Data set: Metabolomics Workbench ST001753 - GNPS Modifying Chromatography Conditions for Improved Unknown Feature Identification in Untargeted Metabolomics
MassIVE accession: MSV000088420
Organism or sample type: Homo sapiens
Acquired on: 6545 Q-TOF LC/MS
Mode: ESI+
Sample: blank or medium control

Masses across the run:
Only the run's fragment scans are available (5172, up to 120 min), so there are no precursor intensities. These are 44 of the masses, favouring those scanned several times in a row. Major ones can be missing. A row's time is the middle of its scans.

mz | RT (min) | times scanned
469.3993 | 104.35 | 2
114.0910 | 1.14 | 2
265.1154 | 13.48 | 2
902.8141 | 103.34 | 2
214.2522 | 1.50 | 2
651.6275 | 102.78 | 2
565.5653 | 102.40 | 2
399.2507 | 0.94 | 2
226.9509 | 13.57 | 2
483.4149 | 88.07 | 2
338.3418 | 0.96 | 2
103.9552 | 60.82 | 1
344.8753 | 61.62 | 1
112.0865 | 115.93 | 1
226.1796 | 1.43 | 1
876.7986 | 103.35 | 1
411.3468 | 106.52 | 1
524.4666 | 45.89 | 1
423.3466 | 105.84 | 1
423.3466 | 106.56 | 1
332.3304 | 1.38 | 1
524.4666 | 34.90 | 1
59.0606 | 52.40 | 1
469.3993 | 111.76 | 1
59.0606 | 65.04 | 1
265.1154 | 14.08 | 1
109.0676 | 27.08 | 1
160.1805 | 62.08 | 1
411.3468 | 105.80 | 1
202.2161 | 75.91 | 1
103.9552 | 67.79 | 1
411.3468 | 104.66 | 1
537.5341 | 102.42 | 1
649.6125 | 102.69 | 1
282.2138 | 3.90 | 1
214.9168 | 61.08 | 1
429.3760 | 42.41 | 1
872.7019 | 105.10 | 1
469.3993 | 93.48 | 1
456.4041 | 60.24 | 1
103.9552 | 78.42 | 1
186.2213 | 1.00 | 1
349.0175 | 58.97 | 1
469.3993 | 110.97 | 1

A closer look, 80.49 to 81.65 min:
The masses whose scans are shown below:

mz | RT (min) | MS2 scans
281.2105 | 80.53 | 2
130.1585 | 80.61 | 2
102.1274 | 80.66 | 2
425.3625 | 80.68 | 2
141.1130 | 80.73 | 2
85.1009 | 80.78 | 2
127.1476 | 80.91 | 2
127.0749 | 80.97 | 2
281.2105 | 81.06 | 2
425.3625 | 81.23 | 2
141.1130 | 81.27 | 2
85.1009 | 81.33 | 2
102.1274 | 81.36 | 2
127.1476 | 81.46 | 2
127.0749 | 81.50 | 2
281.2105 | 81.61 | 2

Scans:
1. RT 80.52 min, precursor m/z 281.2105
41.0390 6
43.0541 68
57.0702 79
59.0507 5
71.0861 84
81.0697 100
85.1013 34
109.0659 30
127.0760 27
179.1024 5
The ion is C17H29O3+.
Fragment ions:
127.0760: C7H11O2+
109.0659: C7H9O+
85.1013: C6H13+
81.0697: C6H9+
71.0861: C5H11+
57.0702: C4H9+
43.0541: C3H7+
41.0390: C3H5+

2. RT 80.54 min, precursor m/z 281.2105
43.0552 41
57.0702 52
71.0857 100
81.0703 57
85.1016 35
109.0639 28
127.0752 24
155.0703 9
The ion is C17H29O3+.
Fragment ions:
155.0703: C8H11O3+
127.0752: C7H11O2+
109.0639: C7H9O+
85.1016: C6H13+
81.0703: C6H9+
71.0857: C5H11+
57.0702: C4H9+
43.0552: C3H7+

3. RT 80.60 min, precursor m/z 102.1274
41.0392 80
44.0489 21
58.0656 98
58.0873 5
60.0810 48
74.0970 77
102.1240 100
Neutral losses: C2H4 to 74.0970, C3H6 to 60.0810. Formula candidates: C6H16N+, score 0.89. Under C6H16N+: fragments: 74.0970 C4H12N+, 60.0810 C3H10N+, 58.0656 C3H8N+, 44.0489 C2H6N+, 41.0392 C3H5+. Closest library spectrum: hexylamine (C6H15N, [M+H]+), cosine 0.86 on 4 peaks; too weak to name it.

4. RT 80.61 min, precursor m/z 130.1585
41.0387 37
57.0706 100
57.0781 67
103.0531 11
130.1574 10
The ion is C8H20N+.
Fragment ions:
57.0706: C4H9+ loss of C4H11N
41.0387: C3H5+

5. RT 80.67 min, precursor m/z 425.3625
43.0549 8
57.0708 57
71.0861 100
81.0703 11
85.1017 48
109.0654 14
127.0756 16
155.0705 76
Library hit: DINCH; C26H48O4; [M+H]+; CC(C)CCCCCCOC(=O)C1CCCCC1C(=O)OCCCCCCC(C)C.
Fragment ions:
155.0705: C8H11O3+
127.0756: C7H11O2+
109.0654: C7H9O+
85.1017: C6H13+ (piece *CCCC(C)C)
81.0703: C6H9+
71.0861: C5H11+ (piece *CCC(C)C)
57.0708: C4H9+ (piece *CC(C)C)

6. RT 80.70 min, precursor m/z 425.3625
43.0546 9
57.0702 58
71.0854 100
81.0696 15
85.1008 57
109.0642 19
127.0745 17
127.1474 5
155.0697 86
C26H48O4, seen as [M+H]+. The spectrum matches DINCH, CC(C)CCCCCCOC(=O)C1CCCCC1C(=O)OCCCCCCC(C)C (MSI level 2).
Fragment ions:
155.0697: C8H11O3+
127.1474: C9H19+ (piece *CCCCCCC(C)C)
127.0745: C7H11O2+
109.0642: C7H9O+
85.1008: C6H13+ (piece *CCCC(C)C)
81.0696: C6H9+
71.0854: C5H11+ (piece *CCC(C)C)
57.0702: C4H9+ (piece *CC(C)C)

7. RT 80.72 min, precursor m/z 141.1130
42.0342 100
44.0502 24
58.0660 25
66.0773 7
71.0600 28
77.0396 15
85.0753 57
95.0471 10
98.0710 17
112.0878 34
C6H12N4, seen as [M+H]+. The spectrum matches Methenamine, C1N2CN3CN1CN(C2)C3 (MSI level 2).
Fragment ions:
112.0878: C5H10N3+ loss of CH3N
98.0710: C4H8N3+ loss of C2H5N
85.0753: C4H9N2+ loss of C2H4N2
71.0600: C3H7N2+ loss of C3H6N2
58.0660: C3H8N+ loss of C3H5N3
44.0502: C2H6N+ loss of C4H7N3
42.0342: C2H4N+ loss of C4H9N3

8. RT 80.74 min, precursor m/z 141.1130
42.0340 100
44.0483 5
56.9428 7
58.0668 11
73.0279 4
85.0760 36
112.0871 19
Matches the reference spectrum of Methenamine. Formula C6H12N4, ion [M+H]+, structure C1N2CN3CN1CN(C2)C3.
Fragment ions:
112.0871: C5H10N3+ loss of CH3N
85.0760: C4H9N2+ loss of C2H4N2
42.0340: C2H4N+ loss of C4H9N3

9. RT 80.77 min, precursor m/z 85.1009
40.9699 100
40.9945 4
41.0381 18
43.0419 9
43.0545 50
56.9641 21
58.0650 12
The ion is C6H13+. Much of the strong signal is not assigned to this ion.

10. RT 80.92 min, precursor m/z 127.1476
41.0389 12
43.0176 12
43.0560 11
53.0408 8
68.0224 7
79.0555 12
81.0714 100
Tentative composition C9H19+. This spectrum alone may not be enough to confirm it. Much of the strong signal is not assigned to this ion.

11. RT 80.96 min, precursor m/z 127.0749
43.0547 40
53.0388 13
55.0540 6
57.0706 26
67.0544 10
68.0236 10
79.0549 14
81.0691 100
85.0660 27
The ion is C7H11O2+.
Fragment ions:
81.0691: C6H9+ loss of CH2O2
79.0549: C6H7+ loss of CH4O2
67.0544: C5H7+ loss of C2H4O2
57.0706: C4H9+ loss of C3H2O2
55.0540: C4H7+ loss of C3H4O2
53.0388: C4H5+ loss of C3H6O2
43.0547: C3H7+ loss of C4H4O2

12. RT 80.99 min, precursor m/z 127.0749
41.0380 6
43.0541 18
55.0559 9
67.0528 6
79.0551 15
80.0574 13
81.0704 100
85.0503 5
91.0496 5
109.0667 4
Ion C7H11O2+, likely [M+H]+ of C7H10O2; structure open.
Fragment ions:
81.0704: C6H9+ loss of CH2O2
79.0551: C6H7+ loss of CH4O2
43.0541: C3H7+ loss of C4H4O2
41.0380: C3H5+ loss of C4H6O2

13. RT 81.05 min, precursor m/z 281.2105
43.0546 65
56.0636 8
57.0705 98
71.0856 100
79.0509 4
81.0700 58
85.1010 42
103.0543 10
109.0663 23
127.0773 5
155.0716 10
The ion is C17H29O3+.
Fragment ions:
103.0543: C8H7+
85.1010: C6H13+
81.0700: C6H9+
71.0856: C5H11+
57.0705: C4H9+
43.0546: C3H7+

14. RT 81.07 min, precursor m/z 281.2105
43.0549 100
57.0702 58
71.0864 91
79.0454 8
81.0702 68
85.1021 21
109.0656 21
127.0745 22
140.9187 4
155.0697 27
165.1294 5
The ion is C17H29O3+.
Fragment ions:
155.0697: C8H11O3+
127.0745: C7H11O2+
109.0656: C7H9O+
85.1021: C6H13+
81.0702: C6H9+
71.0864: C5H11+
57.0702: C4H9+
43.0549: C3H7+

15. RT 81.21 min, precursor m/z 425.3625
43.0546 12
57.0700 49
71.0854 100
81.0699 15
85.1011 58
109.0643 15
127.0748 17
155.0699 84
DINCH, C26H48O4, [M+H]+, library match (level 2). SMILES CC(C)CCCCCCOC(=O)C1CCCCC1C(=O)OCCCCCCC(C)C.
Fragment ions:
155.0699: C8H11O3+
127.0748: C7H11O2+
109.0643: C7H9O+
85.1011: C6H13+ (piece *CCCC(C)C)
81.0699: C6H9+
71.0854: C5H11+ (piece *CCC(C)C)
57.0700: C4H9+ (piece *CC(C)C)

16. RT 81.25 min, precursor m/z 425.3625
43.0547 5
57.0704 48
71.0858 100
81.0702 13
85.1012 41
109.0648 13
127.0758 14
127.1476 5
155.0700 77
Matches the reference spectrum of DINCH. Formula C26H48O4, ion [M+H]+, structure CC(C)CCCCCCOC(=O)C1CCCCC1C(=O)OCCCCCCC(C)C.
Fragment ions:
155.0700: C8H11O3+
127.1476: C9H19+ (piece *CCCCCCC(C)C)
127.0758: C7H11O2+
109.0648: C7H9O+
85.1012: C6H13+ (piece *CCCC(C)C)
81.0702: C6H9+
71.0858: C5H11+ (piece *CCC(C)C)
57.0704: C4H9+ (piece *CC(C)C)

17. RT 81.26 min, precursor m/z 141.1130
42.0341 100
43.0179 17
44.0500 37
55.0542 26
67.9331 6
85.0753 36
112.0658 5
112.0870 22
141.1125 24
C6H12N4, [M+H]+: Methenamine or an isomer (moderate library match). C1N2CN3CN1CN(C2)C3.
Fragment ions:
141.1125: C6H13N4+ (precursor)
112.0870: C5H10N3+ loss of CH3N
85.0753: C4H9N2+ loss of C2H4N2
44.0500: C2H6N+ loss of C4H7N3
42.0341: C2H4N+ loss of C4H9N3

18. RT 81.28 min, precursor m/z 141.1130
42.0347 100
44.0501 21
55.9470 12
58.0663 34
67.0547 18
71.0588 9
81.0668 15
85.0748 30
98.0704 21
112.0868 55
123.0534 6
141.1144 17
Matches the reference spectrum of Methenamine. Formula C6H12N4, ion [M+H]+, structure C1N2CN3CN1CN(C2)C3.
Fragment ions:
141.1144: C6H13N4+ (precursor)
112.0868: C5H10N3+ loss of CH3N
98.0704: C4H8N3+ loss of C2H5N
58.0663: C3H8N+ loss of C3H5N3
44.0501: C2H6N+ loss of C4H7N3
42.0347: C2H4N+ loss of C4H9N3

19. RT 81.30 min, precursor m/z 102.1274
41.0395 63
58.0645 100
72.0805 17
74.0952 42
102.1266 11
Ion C6H16N+, likely [M+H]+ of C6H15N; structure open. Likely class: Organonitrogen compounds.
Ranked candidates for C6H15N [M+H]+:
hexylamine, CCCCCCN 32%
Triethylamine, CCN(CC)CC 8%
none of these 60%
Fragment ions:
72.0805: C4H10N+ loss of C2H6
58.0645: C3H8N+ loss of C3H8
41.0395: C3H5+

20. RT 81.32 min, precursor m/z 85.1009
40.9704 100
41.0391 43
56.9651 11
The ion is C6H13+. Much of the strong signal is not assigned to this ion.

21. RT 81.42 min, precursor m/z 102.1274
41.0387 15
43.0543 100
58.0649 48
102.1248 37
The ion is C6H16N+. Likely class: Organonitrogen compounds.
Fragment ions:
58.0649: C3H8N+ loss of C3H8
43.0543: C3H7+ loss of C3H9N
41.0387: C3H5+

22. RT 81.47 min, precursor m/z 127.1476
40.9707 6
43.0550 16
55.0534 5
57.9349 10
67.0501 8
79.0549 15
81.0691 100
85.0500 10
Tentative composition C9H19+. This spectrum alone may not be enough to confirm it. Much of the strong signal is not assigned to this ion.

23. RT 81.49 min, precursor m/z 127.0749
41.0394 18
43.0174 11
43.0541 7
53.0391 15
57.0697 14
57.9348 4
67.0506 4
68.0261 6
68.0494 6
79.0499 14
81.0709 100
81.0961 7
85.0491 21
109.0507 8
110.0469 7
Ion C7H11O2+, likely [M+H]+ of C7H10O2; structure open.
Fragment ions:
81.0709: C6H9+ loss of CH2O2
57.0697: C4H9+ loss of C3H2O2
53.0391: C4H5+ loss of C3H6O2
43.0541: C3H7+ loss of C4H4O2
43.0174: C2H3O+ loss of C5H8O
41.0394: C3H5+ loss of C4H6O2

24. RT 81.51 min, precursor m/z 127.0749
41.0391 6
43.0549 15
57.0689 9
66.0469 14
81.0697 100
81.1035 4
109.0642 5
The ion is C7H11O2+.
Fragment ions:
109.0642: C7H9O+ loss of H2O
81.0697: C6H9+ loss of CH2O2
57.0689: C4H9+ loss of C3H2O2
43.0549: C3H7+ loss of C4H4O2
41.0391: C3H5+ loss of C4H6O2

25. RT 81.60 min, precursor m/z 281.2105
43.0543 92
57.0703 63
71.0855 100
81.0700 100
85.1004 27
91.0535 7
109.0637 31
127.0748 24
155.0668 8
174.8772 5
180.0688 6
The ion is C17H29O3+.
Fragment ions:
127.0748: C7H11O2+
91.0535: C7H7+
85.1004: C6H13+
81.0700: C6H9+
71.0855: C5H11+
57.0703: C4H9+
43.0543: C3H7+

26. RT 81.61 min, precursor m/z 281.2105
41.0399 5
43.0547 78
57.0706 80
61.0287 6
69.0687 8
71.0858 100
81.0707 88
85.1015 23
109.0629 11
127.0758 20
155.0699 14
The ion is C17H29O3+.
Fragment ions:
155.0699: C8H11O3+
127.0758: C7H11O2+
85.1015: C6H13+
81.0707: C6H9+
71.0858: C5H11+
61.0287: C2H5O2+
57.0706: C4H9+
43.0547: C3H7+

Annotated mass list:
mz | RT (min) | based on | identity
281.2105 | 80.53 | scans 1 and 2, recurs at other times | C17H29O3+ (perhaps background, or a peak's tail)
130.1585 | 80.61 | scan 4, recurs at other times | C8H20N+ (perhaps background, or a peak's tail)
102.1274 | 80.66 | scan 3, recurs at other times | unlabelled (perhaps background, or a peak's tail)
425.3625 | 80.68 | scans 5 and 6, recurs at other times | putatively DINCH, C26H48O4 [M+H]+, usually a lab contaminant (perhaps background, or a peak's tail)
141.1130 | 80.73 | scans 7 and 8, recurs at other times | putatively Methenamine, C6H12N4 [M+H]+, usually a lab contaminant (perhaps background, or a peak's tail)
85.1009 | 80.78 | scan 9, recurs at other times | probably C6H13+ (the spectrum may be mixed) (perhaps background, or a peak's tail)
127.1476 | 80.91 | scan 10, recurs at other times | tentatively C9H19+ (the spectrum may be mixed) (perhaps background, or a peak's tail)
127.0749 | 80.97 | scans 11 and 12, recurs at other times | probably C7H10O2 [M+H]+ (perhaps background, or a peak's tail)
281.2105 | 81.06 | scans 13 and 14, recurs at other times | C17H29O3+ (perhaps background, or a peak's tail)
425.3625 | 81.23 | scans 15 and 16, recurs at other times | putatively DINCH, C26H48O4 [M+H]+, usually a lab contaminant (perhaps background, or a peak's tail)
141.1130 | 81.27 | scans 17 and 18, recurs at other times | putatively Methenamine, C6H12N4 [M+H]+, usually a lab contaminant (perhaps background, or a peak's tail)
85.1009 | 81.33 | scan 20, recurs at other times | probably C6H13+ (the spectrum may be mixed) (perhaps background, or a peak's tail)
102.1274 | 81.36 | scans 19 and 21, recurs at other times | probably C6H15N [M+H]+ (perhaps background, or a peak's tail)
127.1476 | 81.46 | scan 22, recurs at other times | tentatively C9H19+ (the spectrum may be mixed) (perhaps background, or a peak's tail)
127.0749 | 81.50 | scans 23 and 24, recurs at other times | probably C7H10O2 [M+H]+ (perhaps background, or a peak's tail)
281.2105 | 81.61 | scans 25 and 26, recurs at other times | C17H29O3+ (perhaps background, or a peak's tail)